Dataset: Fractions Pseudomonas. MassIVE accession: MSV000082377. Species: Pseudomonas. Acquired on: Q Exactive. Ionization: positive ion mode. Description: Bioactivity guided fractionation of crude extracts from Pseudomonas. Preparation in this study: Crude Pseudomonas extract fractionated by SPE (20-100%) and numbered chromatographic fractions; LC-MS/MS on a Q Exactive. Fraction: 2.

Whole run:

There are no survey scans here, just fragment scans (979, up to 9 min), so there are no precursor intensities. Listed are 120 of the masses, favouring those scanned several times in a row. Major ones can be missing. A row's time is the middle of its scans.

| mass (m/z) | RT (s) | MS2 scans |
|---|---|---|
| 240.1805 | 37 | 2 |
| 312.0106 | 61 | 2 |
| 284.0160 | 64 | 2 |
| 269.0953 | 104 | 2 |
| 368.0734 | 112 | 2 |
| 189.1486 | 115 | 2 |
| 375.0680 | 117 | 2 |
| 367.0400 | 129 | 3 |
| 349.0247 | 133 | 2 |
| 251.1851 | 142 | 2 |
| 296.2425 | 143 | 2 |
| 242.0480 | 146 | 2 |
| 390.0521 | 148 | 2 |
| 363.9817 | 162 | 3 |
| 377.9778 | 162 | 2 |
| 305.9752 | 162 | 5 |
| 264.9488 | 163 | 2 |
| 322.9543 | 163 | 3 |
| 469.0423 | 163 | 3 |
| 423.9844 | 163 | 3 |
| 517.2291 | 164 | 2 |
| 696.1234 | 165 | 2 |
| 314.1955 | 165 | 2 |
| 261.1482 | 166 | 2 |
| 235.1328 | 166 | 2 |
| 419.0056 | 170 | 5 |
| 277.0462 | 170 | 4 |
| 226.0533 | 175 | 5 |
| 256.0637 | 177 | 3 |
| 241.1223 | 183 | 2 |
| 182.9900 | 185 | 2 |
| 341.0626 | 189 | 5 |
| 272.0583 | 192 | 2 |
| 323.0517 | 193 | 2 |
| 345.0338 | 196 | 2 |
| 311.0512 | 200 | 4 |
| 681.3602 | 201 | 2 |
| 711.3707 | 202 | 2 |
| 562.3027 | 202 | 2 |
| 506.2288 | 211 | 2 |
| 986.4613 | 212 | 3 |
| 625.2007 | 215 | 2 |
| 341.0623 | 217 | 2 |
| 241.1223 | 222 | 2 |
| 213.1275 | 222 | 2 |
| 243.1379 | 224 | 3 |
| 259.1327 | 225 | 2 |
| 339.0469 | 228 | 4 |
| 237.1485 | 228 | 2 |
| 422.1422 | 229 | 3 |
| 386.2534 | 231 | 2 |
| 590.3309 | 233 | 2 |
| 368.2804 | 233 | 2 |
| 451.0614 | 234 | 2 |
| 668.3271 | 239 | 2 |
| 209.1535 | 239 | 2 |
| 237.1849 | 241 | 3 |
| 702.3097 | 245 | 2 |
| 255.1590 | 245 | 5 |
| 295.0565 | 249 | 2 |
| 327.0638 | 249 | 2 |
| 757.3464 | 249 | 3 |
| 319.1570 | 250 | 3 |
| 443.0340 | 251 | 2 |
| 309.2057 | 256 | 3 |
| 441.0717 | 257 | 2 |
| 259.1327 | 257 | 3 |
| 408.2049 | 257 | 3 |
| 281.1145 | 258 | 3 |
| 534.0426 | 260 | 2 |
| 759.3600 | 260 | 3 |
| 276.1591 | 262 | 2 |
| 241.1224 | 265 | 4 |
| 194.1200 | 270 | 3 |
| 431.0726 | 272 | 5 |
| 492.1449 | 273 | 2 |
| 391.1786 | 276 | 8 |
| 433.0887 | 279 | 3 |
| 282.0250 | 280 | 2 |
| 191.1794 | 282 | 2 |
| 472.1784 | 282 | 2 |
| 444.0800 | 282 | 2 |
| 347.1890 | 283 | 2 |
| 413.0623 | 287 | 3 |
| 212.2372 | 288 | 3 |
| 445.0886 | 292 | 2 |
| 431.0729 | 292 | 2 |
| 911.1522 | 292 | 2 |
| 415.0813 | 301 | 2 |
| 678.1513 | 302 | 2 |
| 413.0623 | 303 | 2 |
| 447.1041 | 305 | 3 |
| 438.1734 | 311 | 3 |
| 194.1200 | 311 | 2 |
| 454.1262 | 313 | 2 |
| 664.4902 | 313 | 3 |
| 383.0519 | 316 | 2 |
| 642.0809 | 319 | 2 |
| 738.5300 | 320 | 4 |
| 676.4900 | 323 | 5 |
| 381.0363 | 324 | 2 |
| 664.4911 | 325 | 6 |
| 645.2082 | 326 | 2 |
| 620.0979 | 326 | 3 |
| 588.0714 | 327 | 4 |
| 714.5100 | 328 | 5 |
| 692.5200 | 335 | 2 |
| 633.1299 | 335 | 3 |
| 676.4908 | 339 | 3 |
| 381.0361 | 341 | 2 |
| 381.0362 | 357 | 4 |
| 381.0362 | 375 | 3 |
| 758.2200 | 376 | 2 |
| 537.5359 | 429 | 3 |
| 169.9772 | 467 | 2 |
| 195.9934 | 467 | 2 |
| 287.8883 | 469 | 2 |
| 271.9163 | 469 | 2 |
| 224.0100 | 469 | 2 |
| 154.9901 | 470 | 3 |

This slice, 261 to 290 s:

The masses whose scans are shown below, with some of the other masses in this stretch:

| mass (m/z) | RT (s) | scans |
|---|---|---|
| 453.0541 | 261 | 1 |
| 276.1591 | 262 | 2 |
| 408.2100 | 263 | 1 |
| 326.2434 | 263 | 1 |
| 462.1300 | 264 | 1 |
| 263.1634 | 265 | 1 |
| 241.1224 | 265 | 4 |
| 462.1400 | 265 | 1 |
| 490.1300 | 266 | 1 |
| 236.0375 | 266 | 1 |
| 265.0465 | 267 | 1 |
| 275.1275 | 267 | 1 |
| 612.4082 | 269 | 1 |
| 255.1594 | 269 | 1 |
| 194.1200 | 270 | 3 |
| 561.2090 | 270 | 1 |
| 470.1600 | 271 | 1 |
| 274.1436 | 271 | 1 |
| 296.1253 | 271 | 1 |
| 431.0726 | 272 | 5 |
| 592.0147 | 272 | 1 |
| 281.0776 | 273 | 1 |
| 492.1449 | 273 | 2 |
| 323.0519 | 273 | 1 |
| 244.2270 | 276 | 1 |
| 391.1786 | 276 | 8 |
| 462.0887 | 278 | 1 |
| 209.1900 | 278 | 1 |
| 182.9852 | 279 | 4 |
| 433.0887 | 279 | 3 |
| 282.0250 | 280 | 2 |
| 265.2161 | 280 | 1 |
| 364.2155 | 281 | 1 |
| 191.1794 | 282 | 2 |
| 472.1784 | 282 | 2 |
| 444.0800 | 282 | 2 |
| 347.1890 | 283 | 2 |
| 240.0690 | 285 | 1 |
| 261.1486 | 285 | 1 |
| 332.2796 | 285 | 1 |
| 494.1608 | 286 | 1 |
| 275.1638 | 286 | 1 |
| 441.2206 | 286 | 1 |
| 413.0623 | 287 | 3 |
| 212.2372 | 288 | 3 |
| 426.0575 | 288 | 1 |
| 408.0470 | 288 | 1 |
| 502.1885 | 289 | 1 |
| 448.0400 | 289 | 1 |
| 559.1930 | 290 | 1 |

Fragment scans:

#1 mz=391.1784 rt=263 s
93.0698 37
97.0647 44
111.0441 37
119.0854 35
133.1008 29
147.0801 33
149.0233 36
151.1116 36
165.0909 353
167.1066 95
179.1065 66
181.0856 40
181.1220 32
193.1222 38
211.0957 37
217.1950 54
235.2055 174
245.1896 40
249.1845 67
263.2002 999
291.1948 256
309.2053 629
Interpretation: Candidate ion formulas, none certain: C18H31O7S+ 0.20.

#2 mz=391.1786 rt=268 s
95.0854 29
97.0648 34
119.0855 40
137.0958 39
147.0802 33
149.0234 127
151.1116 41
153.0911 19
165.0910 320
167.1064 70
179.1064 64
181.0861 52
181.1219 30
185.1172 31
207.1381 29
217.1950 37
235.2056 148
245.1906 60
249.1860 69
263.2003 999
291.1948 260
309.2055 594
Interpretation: Candidate ion formulas, none certain: C18H31O7S+ 0.24.

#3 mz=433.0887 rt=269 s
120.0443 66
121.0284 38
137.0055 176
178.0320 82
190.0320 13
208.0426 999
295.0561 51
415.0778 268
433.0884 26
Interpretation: C20H21N2O5S2+; most likely C20H20N2O5S2 as [M+H]+. No structure assigned.
Peak assignments:
  m/z 433.0884 precursor
  m/z 415.0778 C20H19N2O4S2+ (H2O lost)
  m/z 295.0561 C13H15N2O2S2+
  m/z 208.0426 C10H10NO2S+
  m/z 178.0320 C9H8NOS+
  m/z 137.0055 C7H5OS+
  m/z 120.0443 C7H6NO+

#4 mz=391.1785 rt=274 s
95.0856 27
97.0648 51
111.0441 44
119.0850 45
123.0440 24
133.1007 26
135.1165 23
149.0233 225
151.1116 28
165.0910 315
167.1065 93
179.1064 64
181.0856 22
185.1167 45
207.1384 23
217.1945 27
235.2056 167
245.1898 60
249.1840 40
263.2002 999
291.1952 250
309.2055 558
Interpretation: Low-mass fragments fit 97.0648 C6H9O+. Candidate ion formulas, none certain: C18H31O7S+ 0.20.

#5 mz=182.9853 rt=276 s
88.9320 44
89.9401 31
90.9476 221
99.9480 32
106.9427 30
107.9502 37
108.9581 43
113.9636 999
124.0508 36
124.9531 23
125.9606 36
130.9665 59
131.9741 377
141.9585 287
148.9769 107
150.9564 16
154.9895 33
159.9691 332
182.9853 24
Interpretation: Reads as inorganic or metal-containing ion.

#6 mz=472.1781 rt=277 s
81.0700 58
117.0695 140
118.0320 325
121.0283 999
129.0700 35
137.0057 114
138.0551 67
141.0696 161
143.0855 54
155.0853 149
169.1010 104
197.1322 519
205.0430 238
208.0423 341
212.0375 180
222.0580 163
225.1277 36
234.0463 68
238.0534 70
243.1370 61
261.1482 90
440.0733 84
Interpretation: Low-mass fragments fit 169.1010 C13H13+, 155.0853 C12H11+, 143.0855 C11H11+, 141.0696 C11H9+, 138.0551 C7H8NO2+, 117.0695 C9H9+, 81.0700 C6H9+. Candidate ion formulas, none certain: C25H30NO6S+ 0.24.

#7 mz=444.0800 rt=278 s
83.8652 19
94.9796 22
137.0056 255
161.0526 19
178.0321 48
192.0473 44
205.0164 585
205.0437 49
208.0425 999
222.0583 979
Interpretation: Ion formula probably C21H19ClN3O4S+. This ion alone may not settle the call.
Peak assignments:
  m/z 222.0583 C11H12NO2S+
  m/z 208.0425 C10H10NO2S+
  m/z 205.0164 C10H6ClN2O+
  m/z 192.0473 C10H10NOS+
  m/z 178.0321 C9H8NOS+
  m/z 137.0056 C7H5OS+

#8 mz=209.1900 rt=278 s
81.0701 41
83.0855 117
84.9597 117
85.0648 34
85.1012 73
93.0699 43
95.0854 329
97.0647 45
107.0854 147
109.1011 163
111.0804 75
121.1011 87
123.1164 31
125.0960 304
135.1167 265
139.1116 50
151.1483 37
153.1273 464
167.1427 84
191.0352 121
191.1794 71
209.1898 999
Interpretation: Composition C14H25O+; not identified further.
Peak assignments:
  m/z 209.1898 precursor
  m/z 191.1794 C14H23+ (H2O lost)
  m/z 167.1427 C11H19O+ (C3H6 lost)
  m/z 153.1273 C10H17O+ (C4H8 lost)
  m/z 151.1483 C11H19+ (C3H6O lost)
  m/z 139.1116 C9H15O+ (C5H10 lost)
  m/z 135.1167 C10H15+ (C4H10O lost)
  m/z 125.0960 C8H13O+ (C6H12 lost)
  m/z 123.1164 C9H15+ (C5H10O lost)
  m/z 121.1011 C9H13+ (C5H12O lost)
  m/z 111.0804 C7H11O+ (C7H14 lost)
  m/z 109.1011 C8H13+
  m/z 107.0854 C8H11+
  m/z 97.0647 C6H9O+
  m/z 95.0854 C7H11+
  m/z 93.0699 C7H9+
  m/z 85.1012 C6H13+
  m/z 85.0648 C5H9O+
  m/z 83.0855 C6H11+
  m/z 81.0701 C6H9+

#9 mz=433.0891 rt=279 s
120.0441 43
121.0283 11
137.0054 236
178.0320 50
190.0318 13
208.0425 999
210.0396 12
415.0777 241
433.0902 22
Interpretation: C20H21N2O5S2+; most likely C20H20N2O5S2 as [M+H]+. No structure assigned. Class: Phenols.
Peak assignments:
  m/z 433.0902 precursor
  m/z 415.0777 C20H19N2O4S2+ (H2O lost)
  m/z 208.0425 C10H10NO2S+
  m/z 178.0320 C9H8NOS+
  m/z 137.0054 C7H5OS+
  m/z 120.0441 C7H6NO+

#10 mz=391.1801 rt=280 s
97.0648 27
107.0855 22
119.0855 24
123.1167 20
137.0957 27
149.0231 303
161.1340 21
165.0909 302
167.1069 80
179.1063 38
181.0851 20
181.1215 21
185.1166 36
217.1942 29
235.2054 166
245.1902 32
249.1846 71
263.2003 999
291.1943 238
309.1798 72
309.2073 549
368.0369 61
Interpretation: Low-mass fragments fit 167.1069 C10H15O2+. Candidate ion formulas, none certain: C19H27N4O3S+ 0.17; C18H33O5P2+ 0.09.

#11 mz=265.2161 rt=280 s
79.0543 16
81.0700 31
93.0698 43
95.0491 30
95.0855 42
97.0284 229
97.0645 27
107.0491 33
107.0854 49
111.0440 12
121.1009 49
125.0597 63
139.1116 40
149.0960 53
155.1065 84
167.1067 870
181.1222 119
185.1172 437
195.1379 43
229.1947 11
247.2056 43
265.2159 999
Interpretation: Composition C17H29O2+; not identified further.
Peak assignments:
  m/z 265.2159 precursor
  m/z 247.2056 C17H27O+ (H2O lost)
  m/z 195.1379 C12H19O2+ (C5H10 lost)
  m/z 181.1222 C11H17O2+ (C6H12 lost)
  m/z 167.1067 C10H15O2+ (C7H14 lost)
  m/z 155.1065 C9H15O2+
  m/z 149.0960 C10H13O+
  m/z 139.1116 C9H15O+
  m/z 125.0597 C7H9O2+
  m/z 121.1009 C9H13+
  m/z 107.0854 C8H11+
  m/z 97.0284 C5H5O2+
  m/z 95.0855 C7H11+
  m/z 93.0698 C7H9+

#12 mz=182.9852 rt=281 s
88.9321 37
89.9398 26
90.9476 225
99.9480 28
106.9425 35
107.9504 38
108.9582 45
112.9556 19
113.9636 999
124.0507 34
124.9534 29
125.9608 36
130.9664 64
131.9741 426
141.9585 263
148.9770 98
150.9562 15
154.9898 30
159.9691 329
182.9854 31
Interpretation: Reads as inorganic or metal-containing ion.

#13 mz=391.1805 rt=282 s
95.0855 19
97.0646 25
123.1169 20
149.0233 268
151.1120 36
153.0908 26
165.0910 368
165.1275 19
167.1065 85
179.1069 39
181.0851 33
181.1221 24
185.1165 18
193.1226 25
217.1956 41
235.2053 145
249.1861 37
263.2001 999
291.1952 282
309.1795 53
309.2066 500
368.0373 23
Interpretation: Candidate ion formulas, none certain: C19H27N4O3S+ 0.14.

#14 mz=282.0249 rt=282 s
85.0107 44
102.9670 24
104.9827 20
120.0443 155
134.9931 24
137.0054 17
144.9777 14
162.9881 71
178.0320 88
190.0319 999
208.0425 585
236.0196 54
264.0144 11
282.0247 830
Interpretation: C12H12NO3S2+; most likely C12H11NO3S2 as [M+H]+. No structure assigned.
Peak assignments:
  m/z 282.0247 precursor
  m/z 236.0196 C11H10NOS2+ (CH2O2 lost)
  m/z 208.0425 C10H10NO2S+ (C2H2OS lost)
  m/z 190.0319 C10H8NOS+ (C2H4O2S lost)
  m/z 178.0320 C9H8NOS+
  m/z 162.9881 C5H7O2S2+
  m/z 120.0443 C7H6NO+
  m/z 85.0107 C4H5S+

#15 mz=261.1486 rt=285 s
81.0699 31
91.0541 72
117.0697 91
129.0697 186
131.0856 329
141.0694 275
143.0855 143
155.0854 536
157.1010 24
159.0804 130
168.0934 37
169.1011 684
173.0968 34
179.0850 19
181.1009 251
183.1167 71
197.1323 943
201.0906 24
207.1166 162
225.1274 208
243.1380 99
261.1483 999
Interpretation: Composition C16H21O3+; not identified further.
Peak assignments:
  m/z 261.1483 precursor
  m/z 243.1380 C16H19O2+ (H2O lost)
  m/z 225.1274 C16H17O+ (2 H2O lost)
  m/z 207.1166 C16H15+ (3 H2O lost)
  m/z 197.1323 C15H17+ (CH2O2 + H2O lost)
  m/z 183.1167 C14H15+ (C2H6O3 lost)
  m/z 181.1009 C14H13+
  m/z 169.1011 C13H13+ (C3H8O3 lost)
  m/z 159.0804 C11H11O+
  m/z 155.0854 C12H11+
  m/z 143.0855 C11H11+
  m/z 141.0694 C11H9+
  m/z 131.0856 C10H11+
  m/z 129.0697 C10H9+
  m/z 117.0697 C9H9+
  m/z 91.0541 C7H7+

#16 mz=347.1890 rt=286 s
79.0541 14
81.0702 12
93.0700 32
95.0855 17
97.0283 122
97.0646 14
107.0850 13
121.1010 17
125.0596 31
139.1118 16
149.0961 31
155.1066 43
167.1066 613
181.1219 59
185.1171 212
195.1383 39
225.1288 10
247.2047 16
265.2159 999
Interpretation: Ion formula probably C17H31O5S+.
Peak assignments:
  m/z 265.2159 C17H29O2+ (H2O3S lost)
  m/z 185.1171 C10H17O3+
  m/z 181.1219 C11H17O2+
  m/z 167.1066 C10H15O2+
  m/z 155.1066 C9H15O2+
  m/z 97.0283 C5H5O2+

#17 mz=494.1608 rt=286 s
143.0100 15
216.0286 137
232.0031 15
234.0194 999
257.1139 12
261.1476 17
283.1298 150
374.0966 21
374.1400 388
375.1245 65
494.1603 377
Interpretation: Candidate ion formulas, none certain: C25H29NNaO6S+ 0.34.

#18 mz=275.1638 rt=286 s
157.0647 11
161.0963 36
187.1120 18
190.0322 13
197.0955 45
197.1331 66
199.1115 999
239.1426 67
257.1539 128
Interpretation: Composition C17H23O3+; not identified further.
Peak assignments:
  m/z 257.1539 C17H21O2+ (H2O lost)
  m/z 239.1426 C17H19O+ (2 H2O lost)
  m/z 199.1115 C14H15O+ (C3H8O2 lost)
  m/z 197.1331 C15H17+ (C2H6O3 lost)
  m/z 197.0955 C14H13O+

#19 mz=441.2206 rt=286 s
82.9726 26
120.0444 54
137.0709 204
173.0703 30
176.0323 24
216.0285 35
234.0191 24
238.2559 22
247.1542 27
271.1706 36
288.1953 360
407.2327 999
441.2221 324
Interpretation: Precursor loses H2S to 407.2327. Low-mass fragments fit 137.0709 C7H9N2O+.

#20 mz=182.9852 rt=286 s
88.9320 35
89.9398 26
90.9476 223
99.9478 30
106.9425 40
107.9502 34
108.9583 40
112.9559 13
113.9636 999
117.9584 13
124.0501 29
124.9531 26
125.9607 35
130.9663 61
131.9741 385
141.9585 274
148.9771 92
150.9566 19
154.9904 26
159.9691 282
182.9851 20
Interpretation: Reads as inorganic or metal-containing ion.

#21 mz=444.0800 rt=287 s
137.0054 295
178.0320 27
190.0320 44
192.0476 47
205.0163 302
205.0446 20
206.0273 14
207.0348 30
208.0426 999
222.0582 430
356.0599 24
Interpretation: Unassigned.

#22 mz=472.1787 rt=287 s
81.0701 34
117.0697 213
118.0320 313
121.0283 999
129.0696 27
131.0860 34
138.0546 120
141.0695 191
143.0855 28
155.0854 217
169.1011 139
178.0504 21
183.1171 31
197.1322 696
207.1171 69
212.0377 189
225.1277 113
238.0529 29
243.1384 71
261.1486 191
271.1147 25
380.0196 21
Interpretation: Candidate ion formulas, none certain: C25H30NO6S+ 0.79. Top candidate: [M+H]+ of C25H29NO6S. Assuming C25H30NO6S+: fragments: 261.1486 C16H21O3+, 243.1384 C16H19O2+, 225.1277 C16H17O+, 212.0377 C9H10NO3S+, 207.1171 C16H15+, 197.1322 C15H17+, 169.1011 C13H13+, 155.0854 C12H11+, 141.0695 C11H9+, 138.0546 C7H8NO2+, 121.0283 C7H5O2+, 118.0320 C4H8NOS+, 117.0697 C9H9+.

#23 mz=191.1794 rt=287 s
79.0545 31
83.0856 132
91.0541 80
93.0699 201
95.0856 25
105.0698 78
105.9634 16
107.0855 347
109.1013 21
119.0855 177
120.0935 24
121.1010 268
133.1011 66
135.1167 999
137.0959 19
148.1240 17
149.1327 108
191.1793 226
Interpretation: Composition C14H23+; not identified further. Possibly formed in the source.
Peak assignments:
  m/z 191.1793 precursor
  m/z 149.1327 C11H17+ (C3H6 lost)
  m/z 135.1167 C10H15+ (C4H8 lost)
  m/z 133.1011 C10H13+ (C4H10 lost)
  m/z 121.1010 C9H13+ (C5H10 lost)
  m/z 119.0855 C9H11+ (C5H12 lost)
  m/z 107.0855 C8H11+ (C6H12 lost)
  m/z 105.0698 C8H9+ (C6H14 lost)
  m/z 93.0699 C7H9+ (C7H14 lost)
  m/z 91.0541 C7H7+
  m/z 83.0856 C6H11+

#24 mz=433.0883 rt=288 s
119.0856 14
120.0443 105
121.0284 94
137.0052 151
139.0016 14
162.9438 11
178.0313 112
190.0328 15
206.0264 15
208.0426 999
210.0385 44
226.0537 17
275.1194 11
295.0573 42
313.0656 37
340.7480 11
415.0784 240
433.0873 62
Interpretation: C20H21N2O5S2+; most likely C20H20N2O5S2 as [M+H]+. No structure assigned. Class: Phenols.
Peak assignments:
  m/z 433.0873 precursor
  m/z 415.0784 C20H19N2O4S2+ (H2O lost)
  m/z 295.0573 C13H15N2O2S2+
  m/z 208.0426 C10H10NO2S+
  m/z 178.0313 C9H8NOS+
  m/z 137.0052 C7H5OS+
  m/z 121.0284 C7H5O2+
  m/z 120.0443 C7H6NO+

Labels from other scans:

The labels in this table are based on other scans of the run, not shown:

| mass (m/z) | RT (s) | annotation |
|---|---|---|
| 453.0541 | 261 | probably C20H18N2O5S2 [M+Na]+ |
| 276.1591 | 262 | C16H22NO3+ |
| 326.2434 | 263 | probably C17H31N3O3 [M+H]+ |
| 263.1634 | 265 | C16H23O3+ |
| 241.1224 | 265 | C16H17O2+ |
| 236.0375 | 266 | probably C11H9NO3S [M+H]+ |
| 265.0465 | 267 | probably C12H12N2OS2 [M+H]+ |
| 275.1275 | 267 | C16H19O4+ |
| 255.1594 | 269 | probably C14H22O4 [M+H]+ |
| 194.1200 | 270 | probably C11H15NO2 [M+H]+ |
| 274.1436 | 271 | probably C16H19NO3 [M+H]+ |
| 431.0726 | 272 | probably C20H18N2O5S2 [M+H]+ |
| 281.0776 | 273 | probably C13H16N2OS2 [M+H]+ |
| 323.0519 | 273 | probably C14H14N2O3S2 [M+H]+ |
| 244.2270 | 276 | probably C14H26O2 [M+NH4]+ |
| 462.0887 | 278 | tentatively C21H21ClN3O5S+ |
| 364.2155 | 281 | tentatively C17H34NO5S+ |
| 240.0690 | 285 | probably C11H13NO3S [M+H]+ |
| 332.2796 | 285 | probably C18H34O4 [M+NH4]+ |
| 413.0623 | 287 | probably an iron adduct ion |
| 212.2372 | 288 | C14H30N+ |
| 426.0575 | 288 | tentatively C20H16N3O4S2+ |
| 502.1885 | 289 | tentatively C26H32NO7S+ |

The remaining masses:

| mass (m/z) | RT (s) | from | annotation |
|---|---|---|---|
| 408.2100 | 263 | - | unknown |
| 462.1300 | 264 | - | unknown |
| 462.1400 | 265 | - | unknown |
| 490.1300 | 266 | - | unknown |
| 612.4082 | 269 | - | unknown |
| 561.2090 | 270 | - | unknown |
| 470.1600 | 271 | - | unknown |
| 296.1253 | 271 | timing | probably [M+Na]+ of the molecule that gives 274.1436 (C16H19NO3) |
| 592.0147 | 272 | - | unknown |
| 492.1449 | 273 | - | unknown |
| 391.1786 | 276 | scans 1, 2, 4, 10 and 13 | unknown |
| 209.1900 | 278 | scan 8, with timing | probably [M+H-H2O]+ of the molecule that gives 244.2270 (C14H26O2) |
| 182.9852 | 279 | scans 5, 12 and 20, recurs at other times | probably an inorganic or metal-containing ion (perhaps background, or a peak's tail) |
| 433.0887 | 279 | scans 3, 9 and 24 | probably C20H20N2O5S2 [M+H]+ |
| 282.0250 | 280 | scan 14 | probably C12H11NO3S2 [M+H]+ |
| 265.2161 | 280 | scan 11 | C17H29O2+ |
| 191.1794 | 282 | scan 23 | C14H23+ |
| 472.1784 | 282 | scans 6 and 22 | unknown |
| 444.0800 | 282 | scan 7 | tentatively C21H19ClN3O4S+ |
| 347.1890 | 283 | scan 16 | tentatively C17H31O5S+ |
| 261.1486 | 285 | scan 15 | C16H21O3+ |
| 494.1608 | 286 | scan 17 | unknown |
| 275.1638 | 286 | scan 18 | C17H23O3+ |
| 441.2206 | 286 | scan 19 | unknown |
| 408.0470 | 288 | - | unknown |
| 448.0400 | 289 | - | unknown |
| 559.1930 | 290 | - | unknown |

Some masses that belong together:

- At 271 s, 2 masses probably come from one molecule, C16H19NO3: 274.1436 [M+H]+ and 296.1253 [M+Na]+.
- At 276 s, 2 masses probably come from one molecule, C14H26O2: 244.2270 [M+NH4]+ and 209.1900 [M+H-H2O]+.